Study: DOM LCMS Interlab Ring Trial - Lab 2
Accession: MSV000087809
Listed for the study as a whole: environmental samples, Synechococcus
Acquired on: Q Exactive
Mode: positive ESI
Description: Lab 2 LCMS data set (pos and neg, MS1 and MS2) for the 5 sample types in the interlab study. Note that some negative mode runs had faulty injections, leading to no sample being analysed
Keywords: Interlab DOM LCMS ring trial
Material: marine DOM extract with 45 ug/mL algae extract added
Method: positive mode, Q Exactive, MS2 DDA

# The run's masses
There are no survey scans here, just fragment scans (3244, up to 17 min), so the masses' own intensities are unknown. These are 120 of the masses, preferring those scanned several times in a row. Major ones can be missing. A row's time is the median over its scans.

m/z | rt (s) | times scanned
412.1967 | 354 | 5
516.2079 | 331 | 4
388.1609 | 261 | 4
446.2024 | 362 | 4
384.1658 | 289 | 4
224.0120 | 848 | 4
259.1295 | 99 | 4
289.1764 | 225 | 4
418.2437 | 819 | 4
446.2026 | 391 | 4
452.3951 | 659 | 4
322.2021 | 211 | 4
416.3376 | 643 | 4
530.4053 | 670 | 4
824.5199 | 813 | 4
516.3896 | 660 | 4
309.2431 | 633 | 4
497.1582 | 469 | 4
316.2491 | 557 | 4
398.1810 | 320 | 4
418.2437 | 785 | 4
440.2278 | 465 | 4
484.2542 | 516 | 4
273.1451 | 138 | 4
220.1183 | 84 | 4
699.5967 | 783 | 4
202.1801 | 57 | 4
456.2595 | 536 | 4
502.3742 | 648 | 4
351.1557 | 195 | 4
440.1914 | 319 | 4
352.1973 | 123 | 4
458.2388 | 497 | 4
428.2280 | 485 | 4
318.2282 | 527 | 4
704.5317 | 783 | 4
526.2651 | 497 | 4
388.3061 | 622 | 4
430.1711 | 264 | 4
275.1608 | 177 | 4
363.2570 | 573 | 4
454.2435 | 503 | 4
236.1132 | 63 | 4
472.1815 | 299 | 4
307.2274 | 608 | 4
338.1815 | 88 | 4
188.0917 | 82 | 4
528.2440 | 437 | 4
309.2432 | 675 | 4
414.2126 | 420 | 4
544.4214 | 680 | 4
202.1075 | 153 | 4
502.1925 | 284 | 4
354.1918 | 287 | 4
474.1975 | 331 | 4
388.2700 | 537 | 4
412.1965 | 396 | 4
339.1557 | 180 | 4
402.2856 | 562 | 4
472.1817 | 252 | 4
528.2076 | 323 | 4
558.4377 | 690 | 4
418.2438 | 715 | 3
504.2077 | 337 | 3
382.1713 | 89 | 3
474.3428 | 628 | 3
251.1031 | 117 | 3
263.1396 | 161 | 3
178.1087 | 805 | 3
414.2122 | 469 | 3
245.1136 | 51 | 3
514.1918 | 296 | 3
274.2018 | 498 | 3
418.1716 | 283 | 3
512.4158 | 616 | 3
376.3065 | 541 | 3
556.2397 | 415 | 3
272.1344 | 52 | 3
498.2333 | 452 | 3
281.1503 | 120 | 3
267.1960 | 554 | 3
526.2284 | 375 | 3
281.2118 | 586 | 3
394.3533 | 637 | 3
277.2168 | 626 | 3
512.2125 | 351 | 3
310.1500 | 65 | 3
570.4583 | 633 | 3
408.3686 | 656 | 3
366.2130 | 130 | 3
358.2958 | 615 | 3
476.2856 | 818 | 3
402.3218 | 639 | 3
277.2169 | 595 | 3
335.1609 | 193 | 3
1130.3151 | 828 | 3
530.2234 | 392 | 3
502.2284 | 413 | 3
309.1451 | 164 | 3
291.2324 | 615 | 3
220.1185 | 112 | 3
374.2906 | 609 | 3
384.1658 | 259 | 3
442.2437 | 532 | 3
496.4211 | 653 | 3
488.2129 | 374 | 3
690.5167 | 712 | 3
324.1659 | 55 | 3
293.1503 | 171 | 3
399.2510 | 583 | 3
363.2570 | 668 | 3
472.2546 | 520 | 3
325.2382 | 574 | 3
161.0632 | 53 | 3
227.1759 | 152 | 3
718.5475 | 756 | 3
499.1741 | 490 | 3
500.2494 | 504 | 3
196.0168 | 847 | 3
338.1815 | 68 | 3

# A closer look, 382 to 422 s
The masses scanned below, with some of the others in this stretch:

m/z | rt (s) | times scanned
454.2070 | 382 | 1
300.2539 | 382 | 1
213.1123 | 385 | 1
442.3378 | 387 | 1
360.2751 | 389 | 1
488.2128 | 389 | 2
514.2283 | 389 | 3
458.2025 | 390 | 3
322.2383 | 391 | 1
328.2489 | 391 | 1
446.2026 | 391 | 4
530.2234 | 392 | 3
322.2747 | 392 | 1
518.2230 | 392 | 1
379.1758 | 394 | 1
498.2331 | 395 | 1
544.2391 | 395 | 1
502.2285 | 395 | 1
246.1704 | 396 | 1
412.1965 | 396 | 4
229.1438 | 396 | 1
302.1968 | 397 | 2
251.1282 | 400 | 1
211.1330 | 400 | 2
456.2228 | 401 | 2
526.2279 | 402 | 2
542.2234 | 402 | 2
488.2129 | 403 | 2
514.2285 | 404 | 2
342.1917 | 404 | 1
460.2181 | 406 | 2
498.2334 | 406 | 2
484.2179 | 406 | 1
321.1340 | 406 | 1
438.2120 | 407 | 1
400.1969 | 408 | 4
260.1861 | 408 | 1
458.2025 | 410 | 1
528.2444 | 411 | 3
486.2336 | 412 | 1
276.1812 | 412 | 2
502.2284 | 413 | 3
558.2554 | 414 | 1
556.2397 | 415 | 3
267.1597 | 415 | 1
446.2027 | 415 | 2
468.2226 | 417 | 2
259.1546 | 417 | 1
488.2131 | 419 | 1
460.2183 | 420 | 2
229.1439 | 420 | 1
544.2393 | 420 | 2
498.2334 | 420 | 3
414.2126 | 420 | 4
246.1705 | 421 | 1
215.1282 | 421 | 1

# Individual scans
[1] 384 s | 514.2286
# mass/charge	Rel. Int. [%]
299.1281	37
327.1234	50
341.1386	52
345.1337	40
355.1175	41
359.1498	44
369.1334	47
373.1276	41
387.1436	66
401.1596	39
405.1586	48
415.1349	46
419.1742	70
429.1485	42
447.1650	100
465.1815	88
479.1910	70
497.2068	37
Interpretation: Best ion formula, uncertain: C24H36NO11+.

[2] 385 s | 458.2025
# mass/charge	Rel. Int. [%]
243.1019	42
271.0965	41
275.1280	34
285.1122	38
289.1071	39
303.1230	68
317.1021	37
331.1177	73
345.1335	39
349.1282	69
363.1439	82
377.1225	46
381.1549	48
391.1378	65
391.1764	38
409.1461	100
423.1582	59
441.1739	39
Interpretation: Ion C21H32NO10+, likely [M+NH4]+ of C21H28O10; structure open. Estimated probability 0.98.
Peak assignments: 243.1019 C15H15O3+; 275.1280 C16H19O4+; 331.1177 C18H19O6+; 345.1335 C19H21O6+; 349.1282 C18H21O7+; 363.1439 C19H23O7+; 377.1225 C19H21O8+; 381.1549 C19H25O8+ loss of C2H7NO2; 391.1378 C20H23O8+; 441.1739 C21H29O10+ loss of NH3

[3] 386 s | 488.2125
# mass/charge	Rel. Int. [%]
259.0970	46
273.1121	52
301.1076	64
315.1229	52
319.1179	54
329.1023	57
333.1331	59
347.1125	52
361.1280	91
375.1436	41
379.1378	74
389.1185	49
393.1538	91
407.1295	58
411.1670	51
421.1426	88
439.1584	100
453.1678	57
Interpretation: Best ion formula, uncertain: C22H34NO11+. Estimated probability 0.78.
Peak assignments: 259.0970 C15H15O4+; 361.1280 C19H21O7+; 375.1436 C20H23O7+; 379.1378 C19H23O8+; 393.1538 C20H25O8+; 411.1670 C20H27O9+ loss of C2H7NO2; 439.1584 C21H27O10+

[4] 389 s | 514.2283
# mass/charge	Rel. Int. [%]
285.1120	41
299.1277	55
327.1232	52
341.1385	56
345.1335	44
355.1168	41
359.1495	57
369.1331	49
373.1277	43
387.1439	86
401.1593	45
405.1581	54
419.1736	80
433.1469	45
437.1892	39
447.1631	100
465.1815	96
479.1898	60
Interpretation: Best ion formula, uncertain: C24H36NO11+.

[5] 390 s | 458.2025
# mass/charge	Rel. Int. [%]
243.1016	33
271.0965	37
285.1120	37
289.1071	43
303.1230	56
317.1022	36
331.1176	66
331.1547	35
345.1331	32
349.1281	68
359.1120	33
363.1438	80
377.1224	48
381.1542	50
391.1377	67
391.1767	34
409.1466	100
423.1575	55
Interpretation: Ion C21H32NO10+, likely [M+NH4]+ of C21H28O10; structure open. Estimated probability 0.98.
Peak assignments: 243.1016 C15H15O3+; 331.1176 C18H19O6+; 331.1547 C19H23O5+; 345.1331 C19H21O6+; 349.1281 C18H21O7+; 359.1120 C19H19O7+; 363.1438 C19H23O7+; 377.1224 C19H21O8+; 381.1542 C19H25O8+ loss of C2H7NO2; 391.1377 C20H23O8+

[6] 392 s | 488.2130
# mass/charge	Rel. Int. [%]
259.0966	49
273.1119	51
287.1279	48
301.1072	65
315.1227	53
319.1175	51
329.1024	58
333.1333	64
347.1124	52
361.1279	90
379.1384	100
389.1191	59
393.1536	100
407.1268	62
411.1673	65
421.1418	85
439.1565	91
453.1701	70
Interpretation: Ion C22H34NO11+, likely [M+NH4]+ of C22H30O11; structure open.

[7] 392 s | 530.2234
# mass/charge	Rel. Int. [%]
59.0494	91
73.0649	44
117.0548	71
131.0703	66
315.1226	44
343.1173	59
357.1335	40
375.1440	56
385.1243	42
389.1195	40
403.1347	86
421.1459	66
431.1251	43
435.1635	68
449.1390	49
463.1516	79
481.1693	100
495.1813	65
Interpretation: Best ion formula, uncertain: C24H36NO12+.

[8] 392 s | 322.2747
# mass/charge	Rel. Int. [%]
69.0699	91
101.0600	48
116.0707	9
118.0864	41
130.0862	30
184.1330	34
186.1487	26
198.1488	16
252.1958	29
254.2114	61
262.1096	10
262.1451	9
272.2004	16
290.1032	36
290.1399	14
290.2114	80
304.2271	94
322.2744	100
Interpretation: Ion formula C20H36NO2+; adduct and structure open. Estimated probability 0.99.
Peak assignments: 69.0699 C5H9+; 101.0600 C5H9O2+; 116.0707 C5H10NO2+; 118.0864 C5H12NO2+; 130.0862 C6H12NO2+; 184.1330 C10H18NO2+; 186.1487 C10H20NO2+; 198.1488 C11H20NO2+; 252.1958 C15H26NO2+ loss of C5H10; 254.2114 C15H28NO2+ loss of C5H8; 322.2744 precursor

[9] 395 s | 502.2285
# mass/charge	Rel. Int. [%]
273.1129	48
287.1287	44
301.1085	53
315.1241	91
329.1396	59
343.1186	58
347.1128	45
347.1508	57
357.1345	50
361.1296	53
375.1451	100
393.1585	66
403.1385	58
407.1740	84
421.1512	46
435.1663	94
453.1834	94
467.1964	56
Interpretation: Reads as calcium adduct ion (CaC18H39N4O8Na+). Estimated probability 0.50.

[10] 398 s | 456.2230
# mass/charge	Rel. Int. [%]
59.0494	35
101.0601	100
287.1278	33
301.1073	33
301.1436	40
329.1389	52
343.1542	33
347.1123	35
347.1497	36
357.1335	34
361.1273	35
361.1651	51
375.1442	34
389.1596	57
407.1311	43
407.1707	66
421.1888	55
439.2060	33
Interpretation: Ion C22H34NO9+, likely [M+NH4]+ of C22H30O9; structure open. This scan alone may not settle the call. Estimated probability 0.91.
Peak assignments: 59.0494 C3H7O+; 101.0601 C5H9O2+; 329.1389 C19H21O5+; 343.1542 C20H23O5+; 347.1497 C19H23O6+; 357.1335 C20H21O6+; 361.1273 C19H21O7+; 361.1651 C20H25O6+; 375.1442 C20H23O7+; 389.1596 C21H25O7+; 407.1707 C21H27O8+

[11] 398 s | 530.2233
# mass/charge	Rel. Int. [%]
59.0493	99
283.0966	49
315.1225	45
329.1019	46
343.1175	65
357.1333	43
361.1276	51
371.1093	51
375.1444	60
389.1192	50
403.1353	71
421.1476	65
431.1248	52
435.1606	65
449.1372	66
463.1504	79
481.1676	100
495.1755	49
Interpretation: Best ion formula, uncertain: C24H36NO12+.

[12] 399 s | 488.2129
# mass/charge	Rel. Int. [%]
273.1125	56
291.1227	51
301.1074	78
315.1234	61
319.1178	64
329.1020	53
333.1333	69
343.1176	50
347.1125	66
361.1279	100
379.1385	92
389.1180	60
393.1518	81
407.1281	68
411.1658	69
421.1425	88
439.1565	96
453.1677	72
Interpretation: Ion C22H34NO11+, likely [M+NH4]+ of C22H30O11; structure open.

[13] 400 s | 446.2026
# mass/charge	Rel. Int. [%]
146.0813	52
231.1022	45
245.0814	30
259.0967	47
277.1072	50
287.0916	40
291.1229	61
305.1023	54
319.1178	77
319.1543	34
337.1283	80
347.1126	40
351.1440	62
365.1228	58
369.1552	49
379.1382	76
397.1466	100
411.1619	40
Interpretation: Ion formula C20H32NO10+; adduct and structure open. Estimated probability 0.99.
Peak assignments: 231.1022 C14H15O3+; 245.0814 C14H13O4+; 319.1178 C17H19O6+; 319.1543 C18H23O5+; 337.1283 C17H21O7+; 347.1126 C18H19O7+; 351.1440 C18H23O7+; 365.1228 C18H21O8+; 369.1552 C18H25O8+ loss of C2H7NO2; 379.1382 C19H23O8+

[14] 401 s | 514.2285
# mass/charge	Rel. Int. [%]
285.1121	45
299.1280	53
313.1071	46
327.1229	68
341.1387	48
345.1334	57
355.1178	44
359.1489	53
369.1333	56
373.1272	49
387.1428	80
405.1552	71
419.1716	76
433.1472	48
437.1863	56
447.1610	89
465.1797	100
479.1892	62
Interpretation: Best ion formula, uncertain: C24H36NO11+.

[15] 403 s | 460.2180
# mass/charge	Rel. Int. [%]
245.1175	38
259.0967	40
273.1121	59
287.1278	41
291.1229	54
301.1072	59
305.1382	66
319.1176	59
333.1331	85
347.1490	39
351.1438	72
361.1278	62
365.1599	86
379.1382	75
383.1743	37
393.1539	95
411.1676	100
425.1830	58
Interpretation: Ion C21H34NO10+, likely [M+NH4]+ of C21H30O10; structure open. Estimated probability 0.91.
Peak assignments: 245.1175 C15H17O3+; 333.1331 C18H21O6+; 347.1490 C19H23O6+; 351.1438 C18H23O7+; 361.1278 C19H21O7+; 365.1599 C19H25O7+; 379.1382 C19H23O8+; 393.1539 C20H25O8+

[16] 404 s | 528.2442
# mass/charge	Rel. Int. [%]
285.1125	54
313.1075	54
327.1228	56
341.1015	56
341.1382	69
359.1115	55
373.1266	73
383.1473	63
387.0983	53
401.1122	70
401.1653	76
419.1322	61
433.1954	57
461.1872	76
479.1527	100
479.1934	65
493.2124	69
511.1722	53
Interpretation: Best ion formula, uncertain: C25H38NO11+. Much of the strong signal is not assigned to this ion.

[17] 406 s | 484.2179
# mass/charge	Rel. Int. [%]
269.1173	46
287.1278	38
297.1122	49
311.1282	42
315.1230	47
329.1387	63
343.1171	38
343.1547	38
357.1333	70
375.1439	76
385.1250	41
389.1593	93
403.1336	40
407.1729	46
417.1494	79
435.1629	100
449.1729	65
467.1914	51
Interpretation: Ion formula C23H34NO10+; adduct and structure open. Estimated probability 1.00.
Peak assignments: 287.1278 C17H19O4+; 343.1547 C20H23O5+; 357.1333 C20H21O6+; 375.1439 C20H23O7+; 389.1593 C21H25O7+; 467.1914 C23H31O10+ loss of NH3

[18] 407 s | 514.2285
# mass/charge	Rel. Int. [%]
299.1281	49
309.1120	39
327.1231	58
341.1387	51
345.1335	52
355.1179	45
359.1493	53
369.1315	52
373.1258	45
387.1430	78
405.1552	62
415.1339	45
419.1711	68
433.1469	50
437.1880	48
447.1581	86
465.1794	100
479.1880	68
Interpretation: Best ion formula, uncertain: C24H36NO11+.

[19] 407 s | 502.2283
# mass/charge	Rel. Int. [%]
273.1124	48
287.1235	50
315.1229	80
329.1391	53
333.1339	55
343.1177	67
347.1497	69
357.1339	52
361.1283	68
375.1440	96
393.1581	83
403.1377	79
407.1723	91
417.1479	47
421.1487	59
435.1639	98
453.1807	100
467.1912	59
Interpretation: Reads as calcium adduct ion (CaC18H39N4O8Na+). Estimated probability 0.50.

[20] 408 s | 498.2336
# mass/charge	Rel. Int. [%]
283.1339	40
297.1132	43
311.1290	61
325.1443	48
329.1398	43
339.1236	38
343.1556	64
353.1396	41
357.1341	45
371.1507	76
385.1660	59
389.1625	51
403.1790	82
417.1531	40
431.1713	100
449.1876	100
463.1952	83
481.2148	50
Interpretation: Best ion formula, uncertain: C24H36NO10+.

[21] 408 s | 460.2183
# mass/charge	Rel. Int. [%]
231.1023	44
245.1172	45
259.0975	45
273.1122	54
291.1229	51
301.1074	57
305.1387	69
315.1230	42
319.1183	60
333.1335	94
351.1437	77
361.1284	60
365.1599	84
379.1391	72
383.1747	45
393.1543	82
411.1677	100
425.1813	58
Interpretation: Ion C21H34NO10+, likely [M+NH4]+ of C21H30O10; structure open. Estimated probability 0.90.
Peak assignments: 231.1023 C14H15O3+; 245.1172 C15H17O3+; 315.1230 C18H19O5+; 333.1335 C18H21O6+; 351.1437 C18H23O7+; 361.1284 C19H21O7+; 365.1599 C19H25O7+; 379.1391 C19H23O8+; 393.1543 C20H25O8+; 425.1813 C21H29O9+ loss of H2O + NH3

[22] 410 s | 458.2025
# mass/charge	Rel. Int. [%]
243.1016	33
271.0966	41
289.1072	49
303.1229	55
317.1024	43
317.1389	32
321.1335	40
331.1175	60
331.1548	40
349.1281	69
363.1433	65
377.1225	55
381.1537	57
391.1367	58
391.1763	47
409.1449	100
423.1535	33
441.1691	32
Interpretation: Ion C21H32NO10+, likely [M+NH4]+ of C21H28O10; structure open. Estimated probability 0.98.
Peak assignments: 243.1016 C15H15O3+; 317.1389 C18H21O5+; 321.1335 C17H21O6+; 331.1175 C18H19O6+; 331.1548 C19H23O5+; 349.1281 C18H21O7+; 363.1433 C19H23O7+; 377.1225 C19H21O8+; 381.1537 C19H25O8+ loss of C2H7NO2

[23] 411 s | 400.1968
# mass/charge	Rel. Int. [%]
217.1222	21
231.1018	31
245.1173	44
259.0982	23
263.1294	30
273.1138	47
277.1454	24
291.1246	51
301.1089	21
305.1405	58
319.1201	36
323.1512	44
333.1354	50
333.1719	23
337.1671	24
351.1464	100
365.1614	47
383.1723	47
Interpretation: Unknown.

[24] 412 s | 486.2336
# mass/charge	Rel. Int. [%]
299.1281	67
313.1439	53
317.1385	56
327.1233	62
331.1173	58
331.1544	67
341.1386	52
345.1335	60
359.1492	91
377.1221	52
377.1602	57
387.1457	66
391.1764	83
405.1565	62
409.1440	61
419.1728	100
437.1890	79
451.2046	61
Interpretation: Ion C23H36NO10+, likely [M+NH4]+ of C23H32O10; structure open. Much of the strong signal is not assigned to this ion.

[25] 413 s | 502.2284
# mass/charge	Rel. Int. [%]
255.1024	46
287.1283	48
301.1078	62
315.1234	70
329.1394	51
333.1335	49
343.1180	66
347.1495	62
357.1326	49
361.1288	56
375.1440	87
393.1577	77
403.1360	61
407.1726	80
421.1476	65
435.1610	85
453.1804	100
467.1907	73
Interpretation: Reads as calcium adduct ion (CaC18H39N4O8Na+). Estimated probability 0.50.

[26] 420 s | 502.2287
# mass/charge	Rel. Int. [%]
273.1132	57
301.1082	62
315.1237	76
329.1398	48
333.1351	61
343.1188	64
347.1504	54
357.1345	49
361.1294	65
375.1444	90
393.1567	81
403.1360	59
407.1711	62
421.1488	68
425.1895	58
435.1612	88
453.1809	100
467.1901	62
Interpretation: Reads as calcium adduct ion (CaC18H39N4O8Na+). Estimated probability 0.50.

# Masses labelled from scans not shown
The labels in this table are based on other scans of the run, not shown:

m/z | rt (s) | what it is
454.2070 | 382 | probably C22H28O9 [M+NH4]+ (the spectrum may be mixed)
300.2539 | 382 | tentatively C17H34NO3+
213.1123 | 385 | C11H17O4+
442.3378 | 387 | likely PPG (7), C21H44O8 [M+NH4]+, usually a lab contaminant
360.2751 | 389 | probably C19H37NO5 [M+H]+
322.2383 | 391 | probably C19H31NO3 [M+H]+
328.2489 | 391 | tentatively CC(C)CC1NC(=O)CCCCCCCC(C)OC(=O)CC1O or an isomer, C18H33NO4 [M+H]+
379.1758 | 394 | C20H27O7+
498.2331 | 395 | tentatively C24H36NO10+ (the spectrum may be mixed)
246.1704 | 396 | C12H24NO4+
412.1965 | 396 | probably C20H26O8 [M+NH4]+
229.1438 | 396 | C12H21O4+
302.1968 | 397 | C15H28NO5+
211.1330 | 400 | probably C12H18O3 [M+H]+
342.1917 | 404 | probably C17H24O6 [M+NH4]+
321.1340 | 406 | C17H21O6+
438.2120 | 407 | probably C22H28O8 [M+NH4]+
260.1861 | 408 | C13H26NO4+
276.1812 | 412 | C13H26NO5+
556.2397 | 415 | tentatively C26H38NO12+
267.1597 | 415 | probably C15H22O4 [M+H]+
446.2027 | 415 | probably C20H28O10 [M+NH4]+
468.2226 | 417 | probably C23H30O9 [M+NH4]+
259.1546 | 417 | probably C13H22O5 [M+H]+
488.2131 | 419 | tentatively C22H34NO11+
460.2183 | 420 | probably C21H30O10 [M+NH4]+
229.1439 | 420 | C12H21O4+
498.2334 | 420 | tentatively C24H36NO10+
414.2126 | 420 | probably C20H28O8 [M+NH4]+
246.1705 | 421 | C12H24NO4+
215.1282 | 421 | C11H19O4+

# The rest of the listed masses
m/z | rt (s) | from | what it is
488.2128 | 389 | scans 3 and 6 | probably C22H30O11 [M+NH4]+
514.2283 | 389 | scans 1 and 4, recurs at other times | tentatively C24H36NO11+ (perhaps background, or a peak's tail)
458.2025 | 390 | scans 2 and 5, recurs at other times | probably C21H28O10 [M+NH4]+ (perhaps background, or a peak's tail)
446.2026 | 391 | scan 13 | C20H32NO10+
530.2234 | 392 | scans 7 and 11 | tentatively C24H36NO12+
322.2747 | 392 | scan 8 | C20H36NO2+
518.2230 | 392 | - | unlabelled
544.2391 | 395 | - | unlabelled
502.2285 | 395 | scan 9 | probably a calcium adduct ion
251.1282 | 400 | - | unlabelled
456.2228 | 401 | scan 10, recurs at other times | probably C22H30O9 [M+NH4]+ (perhaps background, or a peak's tail)
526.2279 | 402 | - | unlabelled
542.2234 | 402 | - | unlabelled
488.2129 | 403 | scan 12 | probably C22H30O11 [M+NH4]+
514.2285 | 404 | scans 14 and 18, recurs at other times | tentatively C24H36NO11+ (perhaps background, or a peak's tail)
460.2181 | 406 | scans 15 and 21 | probably C21H30O10 [M+NH4]+
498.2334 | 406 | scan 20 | tentatively C24H36NO10+
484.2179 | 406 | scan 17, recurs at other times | C23H34NO10+ (perhaps background, or a peak's tail)
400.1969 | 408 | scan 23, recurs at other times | unlabelled (perhaps background, or a peak's tail)
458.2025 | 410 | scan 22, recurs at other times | probably C21H28O10 [M+NH4]+ (perhaps background, or a peak's tail)
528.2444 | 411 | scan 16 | tentatively C25H38NO11+ (the spectrum may be mixed)
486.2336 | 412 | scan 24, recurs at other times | probably C23H32O10 [M+NH4]+ (the spectrum may be mixed) (perhaps background, or a peak's tail)
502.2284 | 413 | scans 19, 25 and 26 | probably a calcium adduct ion
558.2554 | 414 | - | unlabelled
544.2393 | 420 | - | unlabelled